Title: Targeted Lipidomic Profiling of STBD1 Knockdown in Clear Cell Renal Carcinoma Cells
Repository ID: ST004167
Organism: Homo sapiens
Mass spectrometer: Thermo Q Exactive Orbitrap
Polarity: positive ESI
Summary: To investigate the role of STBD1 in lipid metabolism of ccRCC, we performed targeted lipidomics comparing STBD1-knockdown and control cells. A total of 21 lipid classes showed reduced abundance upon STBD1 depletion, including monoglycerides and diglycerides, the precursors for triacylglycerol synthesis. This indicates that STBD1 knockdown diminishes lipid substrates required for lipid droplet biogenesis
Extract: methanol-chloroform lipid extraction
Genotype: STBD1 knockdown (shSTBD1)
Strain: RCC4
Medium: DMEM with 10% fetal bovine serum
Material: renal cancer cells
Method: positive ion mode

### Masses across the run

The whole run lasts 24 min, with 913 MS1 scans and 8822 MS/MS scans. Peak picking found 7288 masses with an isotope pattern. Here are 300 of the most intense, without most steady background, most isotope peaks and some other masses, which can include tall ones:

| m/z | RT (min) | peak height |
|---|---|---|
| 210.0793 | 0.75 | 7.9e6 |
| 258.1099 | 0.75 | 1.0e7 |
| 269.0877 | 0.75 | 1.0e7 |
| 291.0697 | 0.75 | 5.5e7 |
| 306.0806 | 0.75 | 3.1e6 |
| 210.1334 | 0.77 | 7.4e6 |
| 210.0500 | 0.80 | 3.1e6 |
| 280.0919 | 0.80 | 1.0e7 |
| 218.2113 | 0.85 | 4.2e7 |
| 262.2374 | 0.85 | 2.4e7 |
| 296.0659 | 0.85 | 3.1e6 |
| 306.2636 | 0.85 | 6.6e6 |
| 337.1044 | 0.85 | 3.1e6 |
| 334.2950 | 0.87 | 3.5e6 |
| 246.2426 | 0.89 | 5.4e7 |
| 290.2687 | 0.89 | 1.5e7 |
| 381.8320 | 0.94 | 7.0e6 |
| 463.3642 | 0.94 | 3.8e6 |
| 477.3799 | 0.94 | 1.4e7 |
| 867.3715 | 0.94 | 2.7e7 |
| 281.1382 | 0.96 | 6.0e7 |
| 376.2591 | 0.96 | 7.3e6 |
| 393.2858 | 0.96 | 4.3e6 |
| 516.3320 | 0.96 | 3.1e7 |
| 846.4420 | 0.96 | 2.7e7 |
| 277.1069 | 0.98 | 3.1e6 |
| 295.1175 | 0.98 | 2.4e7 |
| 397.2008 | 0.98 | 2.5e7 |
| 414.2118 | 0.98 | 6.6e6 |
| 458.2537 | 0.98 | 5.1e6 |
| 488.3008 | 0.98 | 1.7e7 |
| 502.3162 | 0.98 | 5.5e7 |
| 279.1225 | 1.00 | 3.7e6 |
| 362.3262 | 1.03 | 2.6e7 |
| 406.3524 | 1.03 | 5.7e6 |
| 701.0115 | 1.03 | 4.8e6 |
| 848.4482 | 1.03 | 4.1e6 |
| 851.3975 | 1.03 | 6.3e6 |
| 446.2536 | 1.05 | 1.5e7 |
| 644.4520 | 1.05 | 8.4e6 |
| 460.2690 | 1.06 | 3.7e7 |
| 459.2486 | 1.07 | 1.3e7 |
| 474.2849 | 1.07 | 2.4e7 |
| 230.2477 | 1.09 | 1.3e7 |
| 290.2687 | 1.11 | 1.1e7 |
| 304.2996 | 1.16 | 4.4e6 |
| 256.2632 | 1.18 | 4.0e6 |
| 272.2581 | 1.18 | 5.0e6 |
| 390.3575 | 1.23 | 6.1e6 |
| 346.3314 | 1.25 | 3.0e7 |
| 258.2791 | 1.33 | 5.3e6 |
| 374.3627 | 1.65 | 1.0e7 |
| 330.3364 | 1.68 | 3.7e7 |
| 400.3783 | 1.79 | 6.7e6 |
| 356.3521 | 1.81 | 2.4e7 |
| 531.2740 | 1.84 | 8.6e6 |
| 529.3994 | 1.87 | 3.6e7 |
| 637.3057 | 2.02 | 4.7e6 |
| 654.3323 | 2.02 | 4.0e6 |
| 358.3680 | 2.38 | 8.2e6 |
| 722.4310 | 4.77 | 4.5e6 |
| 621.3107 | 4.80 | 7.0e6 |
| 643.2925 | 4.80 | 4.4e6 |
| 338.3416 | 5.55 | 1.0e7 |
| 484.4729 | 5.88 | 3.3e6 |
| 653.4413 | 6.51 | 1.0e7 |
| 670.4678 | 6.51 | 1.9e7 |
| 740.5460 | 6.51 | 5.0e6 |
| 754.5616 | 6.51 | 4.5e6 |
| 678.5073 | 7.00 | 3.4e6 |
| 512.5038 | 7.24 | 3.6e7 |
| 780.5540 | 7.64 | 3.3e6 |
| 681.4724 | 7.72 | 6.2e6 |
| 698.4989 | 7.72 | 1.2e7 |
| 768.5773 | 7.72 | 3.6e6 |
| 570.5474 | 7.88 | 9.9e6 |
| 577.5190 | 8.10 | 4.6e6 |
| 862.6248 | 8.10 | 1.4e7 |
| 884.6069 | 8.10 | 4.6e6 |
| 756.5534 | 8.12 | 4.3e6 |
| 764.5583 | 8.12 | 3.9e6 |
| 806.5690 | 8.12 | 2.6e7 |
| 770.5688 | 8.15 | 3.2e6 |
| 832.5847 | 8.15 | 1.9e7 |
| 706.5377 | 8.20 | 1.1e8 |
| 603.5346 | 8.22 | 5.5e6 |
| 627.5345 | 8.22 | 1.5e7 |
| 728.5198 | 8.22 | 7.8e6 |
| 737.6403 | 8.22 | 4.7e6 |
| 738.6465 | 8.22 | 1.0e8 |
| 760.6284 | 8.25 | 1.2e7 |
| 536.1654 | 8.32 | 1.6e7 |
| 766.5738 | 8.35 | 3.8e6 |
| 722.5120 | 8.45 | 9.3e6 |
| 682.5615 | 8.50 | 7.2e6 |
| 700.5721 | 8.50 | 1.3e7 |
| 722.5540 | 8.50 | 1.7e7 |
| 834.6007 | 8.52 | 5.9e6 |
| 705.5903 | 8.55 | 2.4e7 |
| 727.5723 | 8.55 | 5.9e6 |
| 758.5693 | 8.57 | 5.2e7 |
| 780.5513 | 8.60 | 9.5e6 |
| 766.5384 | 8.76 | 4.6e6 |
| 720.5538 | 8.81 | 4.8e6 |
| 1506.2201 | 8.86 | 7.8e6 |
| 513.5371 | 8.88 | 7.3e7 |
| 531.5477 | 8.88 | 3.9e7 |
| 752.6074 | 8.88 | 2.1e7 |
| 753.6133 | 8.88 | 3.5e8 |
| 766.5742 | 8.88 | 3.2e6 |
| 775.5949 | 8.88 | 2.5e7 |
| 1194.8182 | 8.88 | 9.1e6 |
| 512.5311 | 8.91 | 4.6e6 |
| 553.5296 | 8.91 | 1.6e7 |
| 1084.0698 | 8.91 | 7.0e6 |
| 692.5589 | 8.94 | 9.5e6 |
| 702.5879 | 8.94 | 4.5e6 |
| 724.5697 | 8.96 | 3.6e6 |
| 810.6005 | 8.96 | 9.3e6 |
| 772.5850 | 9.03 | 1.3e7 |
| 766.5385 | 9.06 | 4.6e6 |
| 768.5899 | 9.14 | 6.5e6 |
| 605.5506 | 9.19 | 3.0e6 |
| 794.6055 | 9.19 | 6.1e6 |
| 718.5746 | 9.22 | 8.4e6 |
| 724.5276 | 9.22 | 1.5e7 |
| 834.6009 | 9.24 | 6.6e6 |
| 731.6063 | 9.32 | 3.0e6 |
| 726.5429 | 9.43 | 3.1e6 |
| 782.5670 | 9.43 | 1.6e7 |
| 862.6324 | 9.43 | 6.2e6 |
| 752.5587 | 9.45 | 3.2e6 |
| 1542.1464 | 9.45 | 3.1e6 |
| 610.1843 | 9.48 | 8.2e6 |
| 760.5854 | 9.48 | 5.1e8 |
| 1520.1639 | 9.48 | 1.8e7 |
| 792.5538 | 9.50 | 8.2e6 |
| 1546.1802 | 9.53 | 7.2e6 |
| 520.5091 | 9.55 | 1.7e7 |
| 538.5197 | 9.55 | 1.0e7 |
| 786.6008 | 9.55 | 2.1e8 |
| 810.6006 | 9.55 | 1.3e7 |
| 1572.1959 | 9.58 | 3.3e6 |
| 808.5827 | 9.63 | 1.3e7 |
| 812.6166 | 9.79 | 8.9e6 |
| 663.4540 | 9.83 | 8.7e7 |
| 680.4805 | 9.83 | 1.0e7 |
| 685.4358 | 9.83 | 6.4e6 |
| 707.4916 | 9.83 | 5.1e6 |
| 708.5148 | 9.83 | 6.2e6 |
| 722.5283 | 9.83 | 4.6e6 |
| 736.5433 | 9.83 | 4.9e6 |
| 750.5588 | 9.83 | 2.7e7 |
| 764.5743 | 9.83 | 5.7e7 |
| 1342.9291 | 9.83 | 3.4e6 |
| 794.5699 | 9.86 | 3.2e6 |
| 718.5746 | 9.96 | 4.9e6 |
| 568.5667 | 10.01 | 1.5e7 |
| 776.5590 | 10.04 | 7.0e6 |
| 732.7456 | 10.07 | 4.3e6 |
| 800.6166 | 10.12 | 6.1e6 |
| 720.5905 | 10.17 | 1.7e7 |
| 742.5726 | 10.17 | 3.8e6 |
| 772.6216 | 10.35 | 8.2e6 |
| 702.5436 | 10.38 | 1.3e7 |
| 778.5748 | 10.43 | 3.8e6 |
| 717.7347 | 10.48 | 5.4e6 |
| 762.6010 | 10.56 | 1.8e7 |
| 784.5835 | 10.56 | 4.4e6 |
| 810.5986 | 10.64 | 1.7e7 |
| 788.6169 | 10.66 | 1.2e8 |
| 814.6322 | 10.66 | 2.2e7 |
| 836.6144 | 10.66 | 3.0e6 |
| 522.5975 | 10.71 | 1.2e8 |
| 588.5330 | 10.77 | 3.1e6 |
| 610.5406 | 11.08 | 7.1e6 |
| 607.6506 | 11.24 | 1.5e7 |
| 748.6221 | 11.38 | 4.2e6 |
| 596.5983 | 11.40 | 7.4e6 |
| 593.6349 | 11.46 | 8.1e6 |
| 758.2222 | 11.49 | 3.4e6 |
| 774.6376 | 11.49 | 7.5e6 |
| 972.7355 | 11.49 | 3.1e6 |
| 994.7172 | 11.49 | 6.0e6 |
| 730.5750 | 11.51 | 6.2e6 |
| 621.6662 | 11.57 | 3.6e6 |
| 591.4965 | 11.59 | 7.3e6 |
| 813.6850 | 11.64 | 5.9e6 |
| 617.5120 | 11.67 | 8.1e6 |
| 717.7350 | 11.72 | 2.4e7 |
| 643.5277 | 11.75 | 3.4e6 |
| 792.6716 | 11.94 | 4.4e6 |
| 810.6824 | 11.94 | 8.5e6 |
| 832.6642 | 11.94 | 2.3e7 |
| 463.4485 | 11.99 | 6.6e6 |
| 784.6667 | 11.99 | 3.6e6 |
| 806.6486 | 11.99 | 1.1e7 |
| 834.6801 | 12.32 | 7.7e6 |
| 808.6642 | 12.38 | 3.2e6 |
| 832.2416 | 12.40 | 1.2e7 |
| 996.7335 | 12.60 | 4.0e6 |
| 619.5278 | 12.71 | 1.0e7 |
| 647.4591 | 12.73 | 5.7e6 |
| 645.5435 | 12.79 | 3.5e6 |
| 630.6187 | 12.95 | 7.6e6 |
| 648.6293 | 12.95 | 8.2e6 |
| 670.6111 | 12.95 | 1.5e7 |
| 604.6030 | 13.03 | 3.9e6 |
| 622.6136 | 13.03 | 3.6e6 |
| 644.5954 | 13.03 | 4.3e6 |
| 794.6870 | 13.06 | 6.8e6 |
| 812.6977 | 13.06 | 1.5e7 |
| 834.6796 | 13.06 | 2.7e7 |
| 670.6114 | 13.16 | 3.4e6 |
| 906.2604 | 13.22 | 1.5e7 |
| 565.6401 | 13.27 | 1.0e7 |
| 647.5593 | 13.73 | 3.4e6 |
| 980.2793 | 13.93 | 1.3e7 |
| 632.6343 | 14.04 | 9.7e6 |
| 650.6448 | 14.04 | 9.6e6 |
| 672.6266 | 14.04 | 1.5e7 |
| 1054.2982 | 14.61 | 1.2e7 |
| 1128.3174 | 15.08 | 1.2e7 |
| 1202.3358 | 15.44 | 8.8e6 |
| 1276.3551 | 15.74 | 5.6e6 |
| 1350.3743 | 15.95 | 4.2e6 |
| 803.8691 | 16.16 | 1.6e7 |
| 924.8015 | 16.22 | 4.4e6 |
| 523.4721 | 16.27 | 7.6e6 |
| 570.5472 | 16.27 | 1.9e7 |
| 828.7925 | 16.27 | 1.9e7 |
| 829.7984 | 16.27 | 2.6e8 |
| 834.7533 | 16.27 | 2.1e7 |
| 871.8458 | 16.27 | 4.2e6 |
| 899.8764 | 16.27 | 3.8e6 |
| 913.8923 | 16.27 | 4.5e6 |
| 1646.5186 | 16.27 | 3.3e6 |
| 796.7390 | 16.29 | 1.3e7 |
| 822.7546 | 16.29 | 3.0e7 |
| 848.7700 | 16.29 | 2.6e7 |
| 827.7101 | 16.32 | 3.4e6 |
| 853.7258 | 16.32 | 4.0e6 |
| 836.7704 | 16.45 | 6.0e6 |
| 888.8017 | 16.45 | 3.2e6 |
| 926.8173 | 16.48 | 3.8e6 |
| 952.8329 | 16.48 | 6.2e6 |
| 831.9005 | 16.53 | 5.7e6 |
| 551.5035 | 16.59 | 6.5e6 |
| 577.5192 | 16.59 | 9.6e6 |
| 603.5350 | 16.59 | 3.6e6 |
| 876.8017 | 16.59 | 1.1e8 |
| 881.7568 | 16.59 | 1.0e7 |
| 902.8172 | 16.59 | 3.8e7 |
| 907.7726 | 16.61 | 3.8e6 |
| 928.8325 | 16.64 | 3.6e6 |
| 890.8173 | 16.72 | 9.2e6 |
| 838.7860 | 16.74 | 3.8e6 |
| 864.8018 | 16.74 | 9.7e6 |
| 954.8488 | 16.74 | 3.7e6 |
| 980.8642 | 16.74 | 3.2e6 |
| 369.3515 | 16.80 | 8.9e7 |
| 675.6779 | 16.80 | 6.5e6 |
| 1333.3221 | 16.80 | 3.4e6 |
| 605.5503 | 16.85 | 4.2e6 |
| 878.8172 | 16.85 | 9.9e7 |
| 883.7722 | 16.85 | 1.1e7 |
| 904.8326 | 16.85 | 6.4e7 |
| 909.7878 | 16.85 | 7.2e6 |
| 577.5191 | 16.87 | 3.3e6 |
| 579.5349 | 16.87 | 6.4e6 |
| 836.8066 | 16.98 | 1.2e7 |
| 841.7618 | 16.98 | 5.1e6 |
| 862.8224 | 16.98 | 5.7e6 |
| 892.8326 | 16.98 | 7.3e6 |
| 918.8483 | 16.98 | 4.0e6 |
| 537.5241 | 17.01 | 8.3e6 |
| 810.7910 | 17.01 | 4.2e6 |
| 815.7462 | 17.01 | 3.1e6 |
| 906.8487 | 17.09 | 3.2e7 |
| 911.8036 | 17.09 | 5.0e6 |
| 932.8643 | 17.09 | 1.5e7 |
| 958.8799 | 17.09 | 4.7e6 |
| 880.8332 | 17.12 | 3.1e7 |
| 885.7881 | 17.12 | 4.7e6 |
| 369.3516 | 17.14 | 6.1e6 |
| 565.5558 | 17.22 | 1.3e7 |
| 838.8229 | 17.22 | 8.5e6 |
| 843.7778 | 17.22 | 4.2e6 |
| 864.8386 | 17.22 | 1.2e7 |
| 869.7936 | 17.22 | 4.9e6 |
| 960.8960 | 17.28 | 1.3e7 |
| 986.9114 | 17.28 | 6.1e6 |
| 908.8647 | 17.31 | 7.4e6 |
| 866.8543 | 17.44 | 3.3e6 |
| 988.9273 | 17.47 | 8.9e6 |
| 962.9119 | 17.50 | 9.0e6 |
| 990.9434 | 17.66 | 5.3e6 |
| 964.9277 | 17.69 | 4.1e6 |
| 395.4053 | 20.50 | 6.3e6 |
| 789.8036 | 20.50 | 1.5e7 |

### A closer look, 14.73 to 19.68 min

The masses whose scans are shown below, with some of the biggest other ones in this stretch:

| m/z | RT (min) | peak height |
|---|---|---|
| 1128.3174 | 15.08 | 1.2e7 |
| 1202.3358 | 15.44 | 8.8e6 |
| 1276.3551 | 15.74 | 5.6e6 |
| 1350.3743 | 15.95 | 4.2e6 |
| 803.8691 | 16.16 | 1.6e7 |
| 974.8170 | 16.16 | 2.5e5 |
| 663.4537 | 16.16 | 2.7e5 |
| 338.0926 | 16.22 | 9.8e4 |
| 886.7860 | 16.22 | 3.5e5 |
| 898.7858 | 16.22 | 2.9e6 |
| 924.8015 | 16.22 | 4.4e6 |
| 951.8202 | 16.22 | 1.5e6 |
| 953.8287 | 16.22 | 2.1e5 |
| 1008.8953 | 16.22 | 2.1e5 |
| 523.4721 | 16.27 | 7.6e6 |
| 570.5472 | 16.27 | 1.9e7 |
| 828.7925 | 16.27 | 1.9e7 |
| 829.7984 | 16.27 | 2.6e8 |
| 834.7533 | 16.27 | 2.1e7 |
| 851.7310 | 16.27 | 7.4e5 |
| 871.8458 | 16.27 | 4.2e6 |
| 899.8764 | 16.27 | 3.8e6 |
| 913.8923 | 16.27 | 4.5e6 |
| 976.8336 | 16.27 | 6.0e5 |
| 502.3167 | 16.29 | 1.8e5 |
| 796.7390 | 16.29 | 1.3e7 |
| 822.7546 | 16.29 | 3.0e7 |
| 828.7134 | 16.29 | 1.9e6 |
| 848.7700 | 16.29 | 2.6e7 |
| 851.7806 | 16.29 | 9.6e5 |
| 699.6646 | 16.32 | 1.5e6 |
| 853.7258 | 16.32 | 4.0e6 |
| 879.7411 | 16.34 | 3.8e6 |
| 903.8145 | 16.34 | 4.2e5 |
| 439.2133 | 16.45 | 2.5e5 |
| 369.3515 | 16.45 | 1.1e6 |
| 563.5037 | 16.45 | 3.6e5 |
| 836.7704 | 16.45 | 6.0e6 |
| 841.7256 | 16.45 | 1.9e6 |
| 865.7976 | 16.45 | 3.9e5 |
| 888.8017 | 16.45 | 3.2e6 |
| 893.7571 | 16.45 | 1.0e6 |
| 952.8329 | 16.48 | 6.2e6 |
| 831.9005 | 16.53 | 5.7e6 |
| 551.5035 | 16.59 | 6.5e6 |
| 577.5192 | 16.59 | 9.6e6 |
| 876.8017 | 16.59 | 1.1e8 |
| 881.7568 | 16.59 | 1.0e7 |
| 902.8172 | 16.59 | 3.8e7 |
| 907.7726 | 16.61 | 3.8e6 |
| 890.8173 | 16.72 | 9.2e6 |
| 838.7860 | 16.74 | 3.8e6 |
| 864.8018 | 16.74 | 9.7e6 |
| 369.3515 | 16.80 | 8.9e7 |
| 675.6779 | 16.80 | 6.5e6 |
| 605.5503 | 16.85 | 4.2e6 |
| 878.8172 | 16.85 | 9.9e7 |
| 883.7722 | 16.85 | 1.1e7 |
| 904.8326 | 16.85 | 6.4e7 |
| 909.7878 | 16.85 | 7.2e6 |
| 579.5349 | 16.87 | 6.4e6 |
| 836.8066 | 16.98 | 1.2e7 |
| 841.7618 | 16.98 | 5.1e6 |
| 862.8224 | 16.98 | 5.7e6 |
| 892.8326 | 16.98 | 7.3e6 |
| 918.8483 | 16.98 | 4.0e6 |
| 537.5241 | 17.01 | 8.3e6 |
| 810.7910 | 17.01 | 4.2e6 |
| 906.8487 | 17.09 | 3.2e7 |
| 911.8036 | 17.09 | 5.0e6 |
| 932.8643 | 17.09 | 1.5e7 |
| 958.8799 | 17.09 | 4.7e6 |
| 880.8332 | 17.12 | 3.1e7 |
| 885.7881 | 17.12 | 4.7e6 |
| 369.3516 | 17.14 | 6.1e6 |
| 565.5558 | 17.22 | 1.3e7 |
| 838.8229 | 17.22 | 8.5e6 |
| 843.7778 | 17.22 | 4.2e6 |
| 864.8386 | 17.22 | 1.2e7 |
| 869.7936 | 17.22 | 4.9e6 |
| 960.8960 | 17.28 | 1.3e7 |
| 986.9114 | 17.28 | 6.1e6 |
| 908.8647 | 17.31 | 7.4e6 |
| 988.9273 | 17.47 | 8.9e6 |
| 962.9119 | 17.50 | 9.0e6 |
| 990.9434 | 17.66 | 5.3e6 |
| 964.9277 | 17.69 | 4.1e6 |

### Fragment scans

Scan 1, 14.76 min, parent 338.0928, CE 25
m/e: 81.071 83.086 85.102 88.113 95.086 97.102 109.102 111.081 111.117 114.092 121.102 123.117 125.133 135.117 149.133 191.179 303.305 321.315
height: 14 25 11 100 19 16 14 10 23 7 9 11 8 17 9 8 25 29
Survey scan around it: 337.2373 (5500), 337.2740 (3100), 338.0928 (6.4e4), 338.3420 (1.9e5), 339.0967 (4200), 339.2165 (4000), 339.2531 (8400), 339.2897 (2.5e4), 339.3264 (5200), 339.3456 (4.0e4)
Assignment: Fragments with one fitting formula: 135.117 C10H15+, 125.133 C9H17+, 123.117 C9H15+, 121.102 C9H13+, 114.092 C6H12NO+, 111.117 C8H15+, 111.081 C7H11O+, 109.102 C8H13+, 97.102 C7H13+, 95.086 C7H11+, 88.113 C5H14N+, 85.102 C6H13+, 83.086 C6H11+. The spectrum may be mixed.

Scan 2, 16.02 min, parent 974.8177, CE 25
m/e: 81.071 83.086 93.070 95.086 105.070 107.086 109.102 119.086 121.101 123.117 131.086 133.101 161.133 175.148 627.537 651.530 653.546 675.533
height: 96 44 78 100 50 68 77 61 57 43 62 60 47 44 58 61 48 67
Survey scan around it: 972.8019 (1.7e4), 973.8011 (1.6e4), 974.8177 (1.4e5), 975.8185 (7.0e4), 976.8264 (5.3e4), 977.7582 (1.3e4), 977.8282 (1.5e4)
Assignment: C63H108NO6+; most likely C63H104O6 as [M+NH4]+. No structure assigned. Confidence 0.96. Class: Glycerolipids.
Peak assignments:
m/z 627.537 C41H71O4+
m/z 175.148 C13H19+
m/z 161.133 C12H17+
m/z 133.101 C10H13+
m/z 131.086 C10H11+
m/z 123.117 C9H15+
m/z 121.101 C9H13+
m/z 119.086 C9H11+
m/z 109.102 C8H13+
m/z 107.086 C8H11+
m/z 105.070 C8H9+
m/z 95.086 C7H11+
m/z 93.070 C7H9+
m/z 83.086 C6H11+
m/z 81.071 C6H9+

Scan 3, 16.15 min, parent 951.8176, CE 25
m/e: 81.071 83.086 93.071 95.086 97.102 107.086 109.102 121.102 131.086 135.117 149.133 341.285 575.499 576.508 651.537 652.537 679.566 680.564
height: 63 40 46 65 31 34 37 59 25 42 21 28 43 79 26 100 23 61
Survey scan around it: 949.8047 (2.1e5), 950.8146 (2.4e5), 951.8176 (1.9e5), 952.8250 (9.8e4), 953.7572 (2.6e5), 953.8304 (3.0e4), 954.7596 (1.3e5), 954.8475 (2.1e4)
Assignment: The ion is C61H108NO6+. What was isolated is the M+1 isotope of that ion. Confidence 0.94.

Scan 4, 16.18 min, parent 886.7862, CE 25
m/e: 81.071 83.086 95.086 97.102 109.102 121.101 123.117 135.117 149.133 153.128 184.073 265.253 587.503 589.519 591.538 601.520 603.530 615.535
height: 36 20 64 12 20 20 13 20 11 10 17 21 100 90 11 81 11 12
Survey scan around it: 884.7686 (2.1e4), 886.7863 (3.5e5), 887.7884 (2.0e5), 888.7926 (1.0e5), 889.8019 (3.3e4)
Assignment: triacylglycerol; TG 53:4; C56H100O6; [M+NH4]+. Only the total of carbons and double bonds is known.
Peak assignments:
m/z 591.538 C38H71O4+
m/z 265.253 C18H33O+
m/z 153.128 C10H17O+
m/z 149.133 C11H17+
m/z 135.117 C10H15+
m/z 123.117 C9H15+
m/z 121.101 C9H13+
m/z 109.102 C8H13+
m/z 97.102 C7H13+
m/z 95.086 C7H11+
m/z 83.086 C6H11+
m/z 81.071 C6H9+

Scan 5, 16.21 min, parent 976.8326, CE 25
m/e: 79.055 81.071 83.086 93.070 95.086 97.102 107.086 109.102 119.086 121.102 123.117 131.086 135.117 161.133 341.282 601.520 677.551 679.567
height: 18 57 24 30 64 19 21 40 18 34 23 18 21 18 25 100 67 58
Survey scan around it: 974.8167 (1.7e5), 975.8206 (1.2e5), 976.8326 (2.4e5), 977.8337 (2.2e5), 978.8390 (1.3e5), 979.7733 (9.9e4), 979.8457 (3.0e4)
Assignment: triacylglycerol; TG 60:8; C63H106O6; [M+NH4]+.
Peak assignments:
m/z 679.567 C45H75O4+
m/z 601.520 C39H69O4+
m/z 161.133 C12H17+
m/z 135.117 C10H15+
m/z 131.086 C10H11+
m/z 123.117 C9H15+
m/z 121.102 C9H13+
m/z 119.086 C9H11+
m/z 109.102 C8H13+
m/z 107.086 C8H11+
m/z 97.102 C7H13+
m/z 95.086 C7H11+
m/z 93.070 C7H9+
m/z 83.086 C6H11+
m/z 81.071 C6H9+
m/z 79.055 C6H7+

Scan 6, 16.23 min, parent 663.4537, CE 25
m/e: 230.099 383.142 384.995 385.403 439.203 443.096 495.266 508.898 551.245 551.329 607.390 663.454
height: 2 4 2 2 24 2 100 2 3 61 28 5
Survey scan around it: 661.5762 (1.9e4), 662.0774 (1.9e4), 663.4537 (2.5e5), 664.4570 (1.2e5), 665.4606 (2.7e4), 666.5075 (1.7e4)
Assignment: [M+H]+ of C42H63O4P, probably Tris(2,4-di-tert-butylphenyl)phosphate, CC(C)(C)c1ccc(OP(=O)(Oc2ccc(C(C)(C)C)cc2C(C)(C)C)Oc2ccc(C(C)(C)C)cc2C(C)(C)C)c(C(C)(C)C)c1.

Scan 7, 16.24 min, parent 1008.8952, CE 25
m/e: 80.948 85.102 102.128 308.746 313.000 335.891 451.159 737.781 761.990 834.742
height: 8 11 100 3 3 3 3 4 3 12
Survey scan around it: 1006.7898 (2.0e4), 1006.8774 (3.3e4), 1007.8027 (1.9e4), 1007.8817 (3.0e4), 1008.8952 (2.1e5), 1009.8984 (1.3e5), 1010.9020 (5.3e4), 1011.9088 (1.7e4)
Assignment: The ion is C65H118NO6+. Confidence 0.91.
Peak assignments:
m/z 85.102 C6H13+

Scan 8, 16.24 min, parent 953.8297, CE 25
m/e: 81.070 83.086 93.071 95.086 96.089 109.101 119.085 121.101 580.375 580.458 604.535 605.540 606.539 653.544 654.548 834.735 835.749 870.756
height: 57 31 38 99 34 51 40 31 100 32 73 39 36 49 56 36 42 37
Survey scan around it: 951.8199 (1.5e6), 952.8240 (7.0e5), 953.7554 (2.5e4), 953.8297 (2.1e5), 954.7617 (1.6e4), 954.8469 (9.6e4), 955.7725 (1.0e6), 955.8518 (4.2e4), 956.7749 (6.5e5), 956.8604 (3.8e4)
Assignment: Best ion formula, uncertain: C60H109N2O6+. Another ion of the same compound would help confirm this. Confidence 0.79.
Peak assignments:
m/z 870.756 C55H100NO6+ loss of C5H9N
m/z 835.749 C58H95N2O+
m/z 834.735 C55H96NO4+
m/z 654.548 C42H72NO4+
m/z 606.539 C42H70O2+•
m/z 605.540 C38H71NO4+•
m/z 604.535 C38H70NO4+
m/z 580.458 C34H62NO6+
m/z 121.101 C9H13+
m/z 119.085 C9H11+
m/z 109.101 C8H13+
m/z 95.086 C7H11+
m/z 93.071 C7H9+
m/z 83.086 C6H11+
m/z 81.070 C6H9+

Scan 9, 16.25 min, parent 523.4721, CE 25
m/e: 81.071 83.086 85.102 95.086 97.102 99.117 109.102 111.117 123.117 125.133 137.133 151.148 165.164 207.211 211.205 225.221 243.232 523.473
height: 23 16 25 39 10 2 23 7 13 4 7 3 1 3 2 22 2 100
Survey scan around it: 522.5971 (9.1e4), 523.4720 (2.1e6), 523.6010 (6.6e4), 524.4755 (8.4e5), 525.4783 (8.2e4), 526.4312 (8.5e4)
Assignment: Best ion formula, uncertain: C33H63O4+. Confidence 0.66.
Peak assignments:
m/z 523.473 C33H63O4+ (precursor)
m/z 207.211 C15H27+
m/z 151.148 C11H19+
m/z 137.133 C10H17+
m/z 125.133 C9H17+
m/z 123.117 C9H15+
m/z 111.117 C8H15+
m/z 109.102 C8H13+
m/z 99.117 C7H15+
m/z 97.102 C7H13+
m/z 95.086 C7H11+
m/z 85.102 C6H13+
m/z 83.086 C6H11+
m/z 81.071 C6H9+

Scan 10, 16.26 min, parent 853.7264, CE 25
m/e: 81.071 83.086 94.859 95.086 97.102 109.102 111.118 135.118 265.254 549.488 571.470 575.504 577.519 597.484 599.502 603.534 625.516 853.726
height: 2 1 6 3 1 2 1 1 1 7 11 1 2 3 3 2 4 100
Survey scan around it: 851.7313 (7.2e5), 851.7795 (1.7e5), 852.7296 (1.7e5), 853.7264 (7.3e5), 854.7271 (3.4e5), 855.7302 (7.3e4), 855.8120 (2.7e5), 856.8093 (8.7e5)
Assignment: The ion is C53H98NaO6+.

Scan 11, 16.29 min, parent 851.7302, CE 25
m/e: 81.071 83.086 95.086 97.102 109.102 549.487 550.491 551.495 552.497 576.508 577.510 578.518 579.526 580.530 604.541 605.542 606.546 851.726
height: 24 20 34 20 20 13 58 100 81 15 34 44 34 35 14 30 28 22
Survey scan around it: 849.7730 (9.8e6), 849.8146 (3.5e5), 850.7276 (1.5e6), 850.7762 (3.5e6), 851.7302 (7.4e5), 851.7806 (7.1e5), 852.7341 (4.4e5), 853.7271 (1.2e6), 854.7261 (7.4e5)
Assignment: Fragments with one fitting formula: 109.102 C8H13+, 97.102 C7H13+, 95.086 C7H11+, 83.086 C6H11+, 81.071 C6H9+.

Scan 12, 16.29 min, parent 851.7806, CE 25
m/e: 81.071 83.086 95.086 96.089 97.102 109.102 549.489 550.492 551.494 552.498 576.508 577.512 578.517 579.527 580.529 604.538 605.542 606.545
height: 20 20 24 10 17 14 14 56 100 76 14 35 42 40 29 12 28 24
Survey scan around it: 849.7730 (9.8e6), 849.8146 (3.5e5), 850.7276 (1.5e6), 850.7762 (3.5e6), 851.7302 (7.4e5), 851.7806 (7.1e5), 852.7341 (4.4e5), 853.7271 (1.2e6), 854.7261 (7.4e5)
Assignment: The ion is C52H103N2O6+. Another ion of the same compound would help confirm this. Confidence 0.98.
Peak assignments:
m/z 605.542 C38H71NO4+•
m/z 578.517 C36H68NO4+
m/z 549.489 C35H65O4+
m/z 109.102 C8H13+
m/z 97.102 C7H13+
m/z 95.086 C7H11+
m/z 83.086 C6H11+
m/z 81.071 C6H9+

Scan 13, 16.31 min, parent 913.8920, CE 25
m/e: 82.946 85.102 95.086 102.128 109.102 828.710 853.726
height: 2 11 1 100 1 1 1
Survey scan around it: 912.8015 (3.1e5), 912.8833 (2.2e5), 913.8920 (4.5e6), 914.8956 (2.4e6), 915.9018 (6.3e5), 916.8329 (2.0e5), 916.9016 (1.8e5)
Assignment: Fragments with one fitting formula: 102.128 C6H16N+, 85.102 C6H13+.

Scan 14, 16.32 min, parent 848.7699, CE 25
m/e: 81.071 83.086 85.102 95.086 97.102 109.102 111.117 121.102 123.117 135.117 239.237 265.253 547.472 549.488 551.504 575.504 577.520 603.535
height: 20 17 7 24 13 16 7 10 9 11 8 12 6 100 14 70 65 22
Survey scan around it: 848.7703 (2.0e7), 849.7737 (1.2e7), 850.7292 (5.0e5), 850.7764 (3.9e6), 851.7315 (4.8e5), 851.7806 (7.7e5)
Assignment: triacylglycerol; TG 50:2; C53H98O6; [M+NH4]+.
Peak assignments:
m/z 551.504 C35H67O4+
m/z 265.253 C18H33O+
m/z 135.117 C10H15+
m/z 123.117 C9H15+
m/z 121.102 C9H13+
m/z 111.117 C8H15+
m/z 109.102 C8H13+
m/z 97.102 C7H13+
m/z 95.086 C7H11+
m/z 85.102 C6H13+
m/z 83.086 C6H11+
m/z 81.071 C6H9+

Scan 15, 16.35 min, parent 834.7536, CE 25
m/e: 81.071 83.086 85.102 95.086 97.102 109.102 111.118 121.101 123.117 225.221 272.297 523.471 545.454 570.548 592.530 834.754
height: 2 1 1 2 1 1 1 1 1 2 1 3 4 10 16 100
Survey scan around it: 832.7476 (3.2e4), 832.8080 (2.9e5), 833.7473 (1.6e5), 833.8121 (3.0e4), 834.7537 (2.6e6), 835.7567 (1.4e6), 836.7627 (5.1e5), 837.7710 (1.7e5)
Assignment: Best ion formula, uncertain: C52H100NO6+.

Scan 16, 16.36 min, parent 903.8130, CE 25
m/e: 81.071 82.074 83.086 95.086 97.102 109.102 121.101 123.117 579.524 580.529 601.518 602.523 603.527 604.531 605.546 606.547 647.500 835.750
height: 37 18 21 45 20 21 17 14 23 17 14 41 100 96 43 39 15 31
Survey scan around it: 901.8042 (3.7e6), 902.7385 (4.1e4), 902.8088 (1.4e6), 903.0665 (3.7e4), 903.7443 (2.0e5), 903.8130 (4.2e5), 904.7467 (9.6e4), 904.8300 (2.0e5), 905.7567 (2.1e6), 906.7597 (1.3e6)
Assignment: The ion is C56H107N2O6+. Another ion of the same compound would help confirm this. Confidence 0.96.
Peak assignments:
m/z 606.547 C38H72NO4+
m/z 604.531 C38H70NO4+
m/z 603.527 C38H69NO4+•
m/z 601.518 C34H69N2O6+
m/z 123.117 C9H15+
m/z 121.101 C9H13+
m/z 109.102 C8H13+
m/z 97.102 C7H13+
m/z 95.086 C7H11+
m/z 83.086 C6H11+
m/z 81.071 C6H9+

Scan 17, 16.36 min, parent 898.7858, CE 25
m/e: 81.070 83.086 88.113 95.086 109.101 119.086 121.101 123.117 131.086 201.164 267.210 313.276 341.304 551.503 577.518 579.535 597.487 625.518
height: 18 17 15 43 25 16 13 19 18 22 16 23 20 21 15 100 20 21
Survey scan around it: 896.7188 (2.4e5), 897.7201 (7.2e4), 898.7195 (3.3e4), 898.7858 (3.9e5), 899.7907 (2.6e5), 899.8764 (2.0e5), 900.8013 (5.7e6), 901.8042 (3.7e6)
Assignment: The ion is C57H104NO6+. Confidence 0.99.
Peak assignments:
m/z 313.276 C19H37O3+
m/z 131.086 C10H11+
m/z 123.117 C9H15+
m/z 121.101 C9H13+
m/z 119.086 C9H11+
m/z 109.101 C8H13+
m/z 95.086 C7H11+
m/z 83.086 C6H11+
m/z 81.070 C6H9+

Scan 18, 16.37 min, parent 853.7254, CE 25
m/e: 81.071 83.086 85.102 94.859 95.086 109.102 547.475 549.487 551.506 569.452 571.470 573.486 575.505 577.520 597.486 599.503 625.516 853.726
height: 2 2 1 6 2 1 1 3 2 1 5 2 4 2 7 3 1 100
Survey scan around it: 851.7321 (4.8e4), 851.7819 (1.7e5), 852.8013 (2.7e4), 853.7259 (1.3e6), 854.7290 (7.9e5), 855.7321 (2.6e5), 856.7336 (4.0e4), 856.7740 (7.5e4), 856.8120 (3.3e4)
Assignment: Comes out with scan 14, and the two masses fit one molecule, C53H98O6, as [M+NH4]+ there and [M+Na]+ here. The ion is then C53H98NaO6+.
Peak assignments:
m/z 853.726 C53H98NaO6+ (precursor)
m/z 599.503 C37H68NaO4+
m/z 597.486 C37H66NaO4+
m/z 573.486 C35H66NaO4+
m/z 551.506 C35H67O4+
m/z 549.487 C33H66NaO4+
m/z 547.475 C35H63O4+
m/z 109.102 C8H13+
m/z 95.086 C7H11+
m/z 85.102 C6H13+
m/z 83.086 C6H11+
m/z 81.071 C6H9+

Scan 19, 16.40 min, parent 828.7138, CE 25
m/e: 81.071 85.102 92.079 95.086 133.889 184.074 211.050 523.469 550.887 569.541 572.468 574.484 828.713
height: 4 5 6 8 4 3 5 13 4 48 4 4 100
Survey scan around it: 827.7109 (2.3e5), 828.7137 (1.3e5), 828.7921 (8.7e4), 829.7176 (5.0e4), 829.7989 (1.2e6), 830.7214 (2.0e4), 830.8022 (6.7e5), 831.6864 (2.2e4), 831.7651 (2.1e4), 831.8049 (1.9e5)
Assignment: The ion is C51H96NaO6+. What was isolated is the M+1 isotope of that ion.

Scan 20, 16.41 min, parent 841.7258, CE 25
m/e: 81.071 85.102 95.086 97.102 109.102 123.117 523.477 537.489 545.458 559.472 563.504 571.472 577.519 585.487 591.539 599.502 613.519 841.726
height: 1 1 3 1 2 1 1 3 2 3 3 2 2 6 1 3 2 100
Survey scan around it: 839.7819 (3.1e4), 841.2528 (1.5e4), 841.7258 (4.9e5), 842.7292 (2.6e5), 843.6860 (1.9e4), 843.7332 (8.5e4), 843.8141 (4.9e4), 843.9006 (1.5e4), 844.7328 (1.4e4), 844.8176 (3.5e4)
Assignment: C52H98NaO6+; most likely C52H98O6 as [M+Na]+. No structure assigned. Confidence 0.91.
Peak assignments:
m/z 841.726 C52H98NaO6+ (precursor)
m/z 613.519 C38H70NaO4+
m/z 599.502 C37H68NaO4+
m/z 591.539 C38H71O4+
m/z 585.487 C36H66NaO4+
m/z 577.519 C35H70NaO4+
m/z 571.472 C35H64NaO4+
m/z 563.504 C34H68NaO4+
m/z 559.472 C34H64NaO4+
m/z 123.117 C9H15+
m/z 109.102 C8H13+
m/z 97.102 C7H13+
m/z 95.086 C7H11+
m/z 85.102 C6H13+
m/z 81.071 C6H9+

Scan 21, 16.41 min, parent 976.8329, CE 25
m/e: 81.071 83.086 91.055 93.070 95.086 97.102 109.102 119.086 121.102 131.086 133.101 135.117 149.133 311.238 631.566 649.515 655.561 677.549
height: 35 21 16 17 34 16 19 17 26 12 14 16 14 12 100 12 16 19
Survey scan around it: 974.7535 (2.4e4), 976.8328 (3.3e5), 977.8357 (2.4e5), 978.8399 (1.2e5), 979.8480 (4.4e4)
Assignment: The ion is C63H110NO6+. Confidence 1.00.
Peak assignments:
m/z 311.238 C22H31O+
m/z 149.133 C11H17+
m/z 135.117 C10H15+
m/z 133.101 C10H13+
m/z 131.086 C10H11+
m/z 121.102 C9H13+
m/z 119.086 C9H11+
m/z 109.102 C8H13+
m/z 97.102 C7H13+
m/z 95.086 C7H11+
m/z 93.070 C7H9+
m/z 91.055 C7H7+
m/z 83.086 C6H11+
m/z 81.071 C6H9+

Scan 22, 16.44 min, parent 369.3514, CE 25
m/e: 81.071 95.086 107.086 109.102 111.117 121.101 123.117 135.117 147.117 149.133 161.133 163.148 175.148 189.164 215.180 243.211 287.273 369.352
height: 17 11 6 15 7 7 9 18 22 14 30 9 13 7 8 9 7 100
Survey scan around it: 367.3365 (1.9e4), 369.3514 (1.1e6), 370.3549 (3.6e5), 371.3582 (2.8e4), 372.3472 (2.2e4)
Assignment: [M+H-2H2O]+ of C27H48O2; a weak lead is 5-beta-cholestan-3-beta,6-beta-diol, CC(C)CCCC(C)C1CCC2C3CC(O)C4CC(O)CCC4(C)C3CCC12C or something close to it. Confidence 0.68. Class: Steroids and steroid derivatives.
Peak assignments:
m/z 369.352 C27H45+ (precursor)
m/z 243.211 C18H27+
m/z 215.180 C16H23+
m/z 189.164 C14H21+
m/z 175.148 C13H19+
m/z 163.148 C12H19+
m/z 161.133 C12H17+
m/z 149.133 C11H17+
m/z 147.117 C11H15+
m/z 135.117 C10H15+
m/z 123.117 C9H15+
m/z 121.101 C9H13+
m/z 111.117 C8H15+
m/z 109.102 C8H13+
m/z 107.086 C8H11+
m/z 95.086 C7H11+
m/z 81.071 C6H9+

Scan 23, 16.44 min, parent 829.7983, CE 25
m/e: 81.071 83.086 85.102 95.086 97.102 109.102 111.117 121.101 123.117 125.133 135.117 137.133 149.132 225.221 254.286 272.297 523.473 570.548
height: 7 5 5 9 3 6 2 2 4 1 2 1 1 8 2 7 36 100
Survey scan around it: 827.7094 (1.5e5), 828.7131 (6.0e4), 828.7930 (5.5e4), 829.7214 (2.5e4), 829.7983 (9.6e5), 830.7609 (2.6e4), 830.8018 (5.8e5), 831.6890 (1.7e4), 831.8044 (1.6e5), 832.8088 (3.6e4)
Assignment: Fragments with one fitting formula: 109.102 C8H13+, 95.086 C7H11+, 81.071 C6H9+.

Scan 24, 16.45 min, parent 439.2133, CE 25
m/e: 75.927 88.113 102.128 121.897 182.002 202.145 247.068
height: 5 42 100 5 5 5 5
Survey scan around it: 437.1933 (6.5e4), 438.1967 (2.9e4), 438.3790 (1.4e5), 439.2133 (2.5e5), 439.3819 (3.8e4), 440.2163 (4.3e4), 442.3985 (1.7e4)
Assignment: Fragments with one fitting formula: 102.128 C6H16N+, 88.113 C5H14N+.

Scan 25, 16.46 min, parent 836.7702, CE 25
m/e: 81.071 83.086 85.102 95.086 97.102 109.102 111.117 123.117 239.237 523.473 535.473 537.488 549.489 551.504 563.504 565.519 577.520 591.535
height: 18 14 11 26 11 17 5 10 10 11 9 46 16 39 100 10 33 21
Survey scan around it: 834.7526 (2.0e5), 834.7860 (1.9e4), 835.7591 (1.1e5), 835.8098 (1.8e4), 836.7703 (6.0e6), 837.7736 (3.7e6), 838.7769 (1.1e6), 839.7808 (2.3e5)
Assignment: Elutes with scan 20, and together they fit one molecule, C52H98O6, as [M+Na]+ there and [M+NH4]+ here. Lipid: TG 49:1 (C52H98O6, [M+NH4]+).
Peak assignments:
m/z 549.489 C35H65O4+
m/z 123.117 C9H15+
m/z 111.117 C8H15+
m/z 109.102 C8H13+
m/z 97.102 C7H13+
m/z 95.086 C7H11+
m/z 85.102 C6H13+
m/z 83.086 C6H11+
m/z 81.071 C6H9+

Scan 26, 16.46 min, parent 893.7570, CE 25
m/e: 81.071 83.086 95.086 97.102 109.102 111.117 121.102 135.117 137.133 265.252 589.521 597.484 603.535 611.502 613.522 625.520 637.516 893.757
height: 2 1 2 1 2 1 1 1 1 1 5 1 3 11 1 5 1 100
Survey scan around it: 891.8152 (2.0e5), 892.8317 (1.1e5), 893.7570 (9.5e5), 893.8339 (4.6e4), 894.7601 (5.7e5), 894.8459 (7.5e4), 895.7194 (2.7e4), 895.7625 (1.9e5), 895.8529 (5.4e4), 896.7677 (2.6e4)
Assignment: C56H102NaO6+; most likely C56H102O6 as [M+Na]+. No structure assigned. Confidence 0.96. Class: Glycerolipids.
Peak assignments:
m/z 893.757 C56H102NaO6+ (precursor)
m/z 625.520 C39H70NaO4+
m/z 613.522 C40H69O4+
m/z 611.502 C38H68NaO4+
m/z 603.535 C37H72NaO4+
m/z 137.133 C10H17+
m/z 135.117 C10H15+
m/z 121.102 C9H13+
m/z 111.117 C8H15+
m/z 109.102 C8H13+
m/z 97.102 C7H13+
m/z 95.086 C7H11+
m/z 83.086 C6H11+
m/z 81.071 C6H9+

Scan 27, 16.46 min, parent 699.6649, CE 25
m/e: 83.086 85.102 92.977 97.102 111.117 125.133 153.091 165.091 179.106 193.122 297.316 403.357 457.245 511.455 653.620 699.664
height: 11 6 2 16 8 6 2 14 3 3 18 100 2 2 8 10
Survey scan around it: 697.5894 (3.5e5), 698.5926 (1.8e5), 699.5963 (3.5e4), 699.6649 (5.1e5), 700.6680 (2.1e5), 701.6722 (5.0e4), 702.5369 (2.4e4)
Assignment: Fragments with one fitting formula: 125.133 C9H17+, 111.117 C8H15+, 97.102 C7H13+, 85.102 C6H13+, 83.086 C6H11+.

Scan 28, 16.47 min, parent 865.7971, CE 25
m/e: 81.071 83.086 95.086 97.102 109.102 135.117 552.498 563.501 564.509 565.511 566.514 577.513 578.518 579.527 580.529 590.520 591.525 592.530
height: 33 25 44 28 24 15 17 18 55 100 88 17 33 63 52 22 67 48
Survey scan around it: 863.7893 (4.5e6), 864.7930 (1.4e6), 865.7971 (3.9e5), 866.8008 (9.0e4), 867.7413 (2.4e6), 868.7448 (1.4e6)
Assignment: The ion is C53H105N2O6+. Another ion of the same compound would help confirm this. Confidence 0.98.
Peak assignments:
m/z 591.525 C37H69NO4+•
m/z 578.518 C36H68NO4+
m/z 563.501 C31H67N2O6+
m/z 135.117 C10H15+
m/z 109.102 C8H13+
m/z 97.102 C7H13+
m/z 95.086 C7H11+
m/z 83.086 C6H11+
m/z 81.071 C6H9+

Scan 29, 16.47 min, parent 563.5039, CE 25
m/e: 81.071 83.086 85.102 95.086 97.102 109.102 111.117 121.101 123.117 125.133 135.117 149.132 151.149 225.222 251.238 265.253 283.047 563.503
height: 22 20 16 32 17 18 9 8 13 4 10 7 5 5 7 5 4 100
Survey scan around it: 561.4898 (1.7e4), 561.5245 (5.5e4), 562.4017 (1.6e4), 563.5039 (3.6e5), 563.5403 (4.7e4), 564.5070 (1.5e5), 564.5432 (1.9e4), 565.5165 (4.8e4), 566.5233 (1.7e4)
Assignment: Appears at about the same time as scan 20, whose fragments include this mass, so it may be a piece formed before the scan. Going by this scan only: The ion is C36H67O4+. Confidence 0.99. Class: Glycerolipids.
Peak assignments:
m/z 563.503 C36H67O4+ (precursor)
m/z 265.253 C18H33O+
m/z 251.238 C17H31O+
m/z 225.222 C15H29O+
m/z 151.149 C11H19+
m/z 135.117 C10H15+
m/z 125.133 C9H17+
m/z 123.117 C9H15+
m/z 121.101 C9H13+
m/z 111.117 C8H15+
m/z 109.102 C8H13+
m/z 97.102 C7H13+
m/z 95.086 C7H11+
m/z 85.102 C6H13+
m/z 83.086 C6H11+
m/z 81.071 C6H9+

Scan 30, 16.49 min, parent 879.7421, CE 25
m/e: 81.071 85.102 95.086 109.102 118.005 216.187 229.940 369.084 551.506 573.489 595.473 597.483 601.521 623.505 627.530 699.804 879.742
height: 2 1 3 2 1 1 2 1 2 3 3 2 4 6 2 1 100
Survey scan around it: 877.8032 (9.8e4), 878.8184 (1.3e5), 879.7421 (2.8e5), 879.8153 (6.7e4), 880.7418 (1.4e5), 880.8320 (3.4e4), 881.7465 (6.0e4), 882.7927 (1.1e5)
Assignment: C55H100NaO6+; most likely C55H100O6 as [M+Na]+. No structure assigned. Confidence 0.90. Class: Glycerolipids. This scan alone may not settle the call.
Peak assignments:
m/z 879.742 C55H100NaO6+ (precursor)
m/z 623.505 C39H68NaO4+
m/z 595.473 C37H64NaO4+
m/z 551.506 C35H67O4+
m/z 216.187 C16H24+•
m/z 109.102 C8H13+
m/z 95.086 C7H11+
m/z 85.102 C6H13+
m/z 81.071 C6H9+

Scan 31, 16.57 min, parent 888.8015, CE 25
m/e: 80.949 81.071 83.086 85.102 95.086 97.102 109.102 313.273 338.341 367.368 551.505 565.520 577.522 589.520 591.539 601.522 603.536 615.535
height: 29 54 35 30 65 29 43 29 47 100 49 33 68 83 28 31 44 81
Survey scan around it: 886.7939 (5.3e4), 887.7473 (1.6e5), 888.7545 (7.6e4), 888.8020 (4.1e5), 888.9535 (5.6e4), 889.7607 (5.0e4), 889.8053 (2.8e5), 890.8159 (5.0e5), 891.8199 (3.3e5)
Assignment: Appears at about the same time as scan 26, and the two masses fit one molecule, C56H102O6, as [M+Na]+ there and [M+NH4]+ here. The ion is then C56H106NO6+.
Peak assignments:
m/z 603.536 C39H71O4+
m/z 601.522 C39H69O4+
m/z 591.539 C38H71O4+
m/z 589.520 C38H69O4+
m/z 577.522 C37H69O4+
m/z 565.520 C36H69O4+
m/z 551.505 C35H67O4+
m/z 109.102 C8H13+
m/z 97.102 C7H13+
m/z 95.086 C7H11+
m/z 85.102 C6H13+
m/z 83.086 C6H11+
m/z 81.071 C6H9+

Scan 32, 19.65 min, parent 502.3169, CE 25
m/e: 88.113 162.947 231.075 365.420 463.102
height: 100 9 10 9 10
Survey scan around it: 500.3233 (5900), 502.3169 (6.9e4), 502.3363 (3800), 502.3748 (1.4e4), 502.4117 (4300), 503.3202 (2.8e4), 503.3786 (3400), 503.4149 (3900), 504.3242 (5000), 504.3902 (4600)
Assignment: Fragments with one fitting formula: 88.113 C5H14N+. Tentative formulas, best first: C29H44NO6+ 0.45.

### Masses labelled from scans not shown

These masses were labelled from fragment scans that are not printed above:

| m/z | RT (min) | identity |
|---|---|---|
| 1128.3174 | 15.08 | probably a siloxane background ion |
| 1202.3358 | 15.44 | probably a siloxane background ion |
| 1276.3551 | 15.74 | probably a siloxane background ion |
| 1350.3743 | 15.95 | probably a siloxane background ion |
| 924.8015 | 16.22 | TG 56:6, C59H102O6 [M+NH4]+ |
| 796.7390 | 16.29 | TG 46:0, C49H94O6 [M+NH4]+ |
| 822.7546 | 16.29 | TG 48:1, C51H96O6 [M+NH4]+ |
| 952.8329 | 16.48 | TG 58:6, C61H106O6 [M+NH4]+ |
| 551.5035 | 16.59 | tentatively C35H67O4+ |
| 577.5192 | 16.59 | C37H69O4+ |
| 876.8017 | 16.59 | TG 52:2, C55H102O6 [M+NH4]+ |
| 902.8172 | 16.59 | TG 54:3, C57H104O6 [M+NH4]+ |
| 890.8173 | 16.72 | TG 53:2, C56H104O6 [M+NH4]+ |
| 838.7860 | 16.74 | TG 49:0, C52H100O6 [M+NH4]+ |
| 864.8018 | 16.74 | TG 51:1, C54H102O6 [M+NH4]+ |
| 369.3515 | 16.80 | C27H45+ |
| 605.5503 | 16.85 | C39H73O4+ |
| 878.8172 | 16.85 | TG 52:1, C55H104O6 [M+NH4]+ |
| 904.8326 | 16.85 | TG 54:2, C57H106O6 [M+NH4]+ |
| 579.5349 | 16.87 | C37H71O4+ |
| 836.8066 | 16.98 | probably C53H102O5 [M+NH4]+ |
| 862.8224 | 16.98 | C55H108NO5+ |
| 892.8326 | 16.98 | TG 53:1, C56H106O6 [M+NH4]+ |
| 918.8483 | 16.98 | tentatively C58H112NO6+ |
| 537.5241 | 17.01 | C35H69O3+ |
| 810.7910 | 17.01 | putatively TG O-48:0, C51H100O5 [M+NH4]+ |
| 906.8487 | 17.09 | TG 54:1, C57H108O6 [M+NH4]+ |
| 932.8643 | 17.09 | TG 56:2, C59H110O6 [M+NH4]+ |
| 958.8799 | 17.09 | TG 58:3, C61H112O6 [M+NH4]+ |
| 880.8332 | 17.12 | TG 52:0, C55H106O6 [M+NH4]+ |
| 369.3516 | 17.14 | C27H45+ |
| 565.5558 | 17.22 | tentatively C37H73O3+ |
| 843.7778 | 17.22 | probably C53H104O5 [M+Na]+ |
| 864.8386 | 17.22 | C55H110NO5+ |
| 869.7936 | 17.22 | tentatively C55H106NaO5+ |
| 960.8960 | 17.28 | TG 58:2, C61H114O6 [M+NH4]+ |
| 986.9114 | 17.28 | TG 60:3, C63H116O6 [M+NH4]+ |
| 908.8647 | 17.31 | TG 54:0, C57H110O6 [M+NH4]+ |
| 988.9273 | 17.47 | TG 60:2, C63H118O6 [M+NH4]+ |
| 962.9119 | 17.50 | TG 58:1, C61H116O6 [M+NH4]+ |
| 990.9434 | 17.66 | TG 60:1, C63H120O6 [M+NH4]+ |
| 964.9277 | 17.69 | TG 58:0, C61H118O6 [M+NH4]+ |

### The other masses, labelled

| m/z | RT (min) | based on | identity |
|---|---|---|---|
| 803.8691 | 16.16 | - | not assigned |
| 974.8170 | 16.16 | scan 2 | probably C63H104O6 [M+NH4]+ |
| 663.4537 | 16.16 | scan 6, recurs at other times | likely Tris(2,4-di-tert-butylphenyl)phosphate, C42H63O4P [M+H]+, usually a lab contaminant (perhaps background, or a peak's tail) |
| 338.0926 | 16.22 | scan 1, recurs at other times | not assigned (perhaps background, or a peak's tail) |
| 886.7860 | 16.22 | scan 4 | TG 53:4, C56H100O6 [M+NH4]+ |
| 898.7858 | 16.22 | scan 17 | C57H104NO6+ |
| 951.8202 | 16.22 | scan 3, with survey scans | probably an isotope peak of 950.8170 |
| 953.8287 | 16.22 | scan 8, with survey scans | probably an isotope peak of 950.8170, and not the ion that its scan alone suggests |
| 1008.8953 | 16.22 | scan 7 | C65H118NO6+ |
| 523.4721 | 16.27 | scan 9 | tentatively C33H63O4+ |
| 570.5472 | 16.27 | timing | probably an in-source fragment of the molecule that gives 834.7533 (tentatively C52H100NO6+) |
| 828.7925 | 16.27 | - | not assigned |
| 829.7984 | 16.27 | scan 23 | not assigned |
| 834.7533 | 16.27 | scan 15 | tentatively C52H100NO6+ |
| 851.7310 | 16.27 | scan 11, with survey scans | probably an isotope peak of 850.7277 |
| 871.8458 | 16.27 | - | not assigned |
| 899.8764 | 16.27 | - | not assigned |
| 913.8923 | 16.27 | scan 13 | not assigned |
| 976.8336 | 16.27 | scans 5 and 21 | TG 60:8, C63H106O6 [M+NH4]+ |
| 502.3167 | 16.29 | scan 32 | not assigned |
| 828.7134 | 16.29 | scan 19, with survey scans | probably an isotope peak of 827.7101 |
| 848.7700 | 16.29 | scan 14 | TG 50:2, C53H98O6 [M+NH4]+ |
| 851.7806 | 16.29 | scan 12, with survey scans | probably an isotope peak of 848.7700, and not the ion that its scan alone suggests |
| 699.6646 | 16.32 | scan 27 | not assigned |
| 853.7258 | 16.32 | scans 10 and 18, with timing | probably [M+Na]+ of the molecule that gives 848.7700 (TG 50:2) |
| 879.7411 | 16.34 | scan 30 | probably C55H100O6 [M+Na]+ |
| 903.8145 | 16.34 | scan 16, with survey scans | probably an isotope peak of 900.8016, and not the ion that its scan alone suggests |
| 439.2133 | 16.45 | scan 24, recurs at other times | not assigned (perhaps background, or a peak's tail) |
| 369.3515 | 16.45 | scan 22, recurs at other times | tentatively 5-beta-cholestan-3-beta,6-beta-diol or an isomer, C27H48O2 [M+H-2H2O]+ (perhaps background, or a peak's tail) |
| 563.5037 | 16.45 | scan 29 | C36H67O4+ |
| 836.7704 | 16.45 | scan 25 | TG 49:1, C52H98O6 [M+NH4]+ |
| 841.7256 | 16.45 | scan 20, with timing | probably [M+Na]+ of the molecule that gives 836.7704 (TG 49:1) |
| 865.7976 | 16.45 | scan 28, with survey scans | probably an isotope peak of 862.7861, and not the ion that its scan alone suggests |
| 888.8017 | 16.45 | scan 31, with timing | probably [M+NH4]+ of the molecule that gives 893.7571 (C56H102O6) |
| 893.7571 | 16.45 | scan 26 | probably C56H102O6 [M+Na]+ |
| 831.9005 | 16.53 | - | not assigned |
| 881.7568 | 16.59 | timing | probably [M+Na]+ of the molecule that gives 876.8017 (TG 52:2) |
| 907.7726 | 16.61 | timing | probably [M+Na]+ of the molecule that gives 902.8172 (TG 54:3) |
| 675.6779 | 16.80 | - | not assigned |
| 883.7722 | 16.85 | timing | probably [M+Na]+ of the molecule that gives 878.8172 (TG 52:1) |
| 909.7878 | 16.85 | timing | probably [M+Na]+ of the molecule that gives 904.8326 (TG 54:2) |
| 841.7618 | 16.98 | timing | probably [M+Na]+ of the molecule that gives 836.8066 (C53H102O5) |
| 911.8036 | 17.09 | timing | probably [M+Na]+ of the molecule that gives 906.8487 (TG 54:1) |
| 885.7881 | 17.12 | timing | probably [M+Na]+ of the molecule that gives 880.8332 (TG 52:0) |
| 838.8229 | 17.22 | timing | probably [M+NH4]+ of the molecule that gives 843.7778 (C53H104O5) |

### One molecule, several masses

- At 16.29 min, 2 masses probably come from one molecule, TG 50:2 (C53H98O6): 848.7700 [M+NH4]+ and 853.7258 [M+Na]+.
- At 16.45 min, 2 masses probably come from one molecule, TG 49:1 (C52H98O6): 836.7704 [M+NH4]+ and 841.7256 [M+Na]+.
- At 16.45 min, 2 masses probably come from one molecule, C56H102O6: 893.7571 [M+Na]+ and 888.8017 [M+NH4]+.
- At 16.59 min, 2 masses probably come from one molecule, TG 52:2 (C55H102O6): 876.8017 [M+NH4]+ and 881.7568 [M+Na]+.
- At 16.59 min, 2 masses probably come from one molecule, TG 54:3 (C57H104O6): 902.8172 [M+NH4]+ and 907.7726 [M+Na]+.
- At 16.85 min, 2 masses probably come from one molecule, TG 52:1 (C55H104O6): 878.8172 [M+NH4]+ and 883.7722 [M+Na]+.
- At 16.85 min, 2 masses probably come from one molecule, TG 54:2 (C57H106O6): 904.8326 [M+NH4]+ and 909.7878 [M+Na]+.
- At 16.98 min, 2 masses probably come from one molecule, C53H102O5: 836.8066 [M+NH4]+ and 841.7618 [M+Na]+.
- At 17.09 min, 2 masses probably come from one molecule, TG 54:1 (C57H108O6): 906.8487 [M+NH4]+ and 911.8036 [M+Na]+.
- At 17.12 min, 2 masses probably come from one molecule, TG 52:0 (C55H106O6): 880.8332 [M+NH4]+ and 885.7881 [M+Na]+.
- At 17.22 min, 2 masses probably come from one molecule, C53H104O5: 843.7778 [M+Na]+ and 838.8229 [M+NH4]+.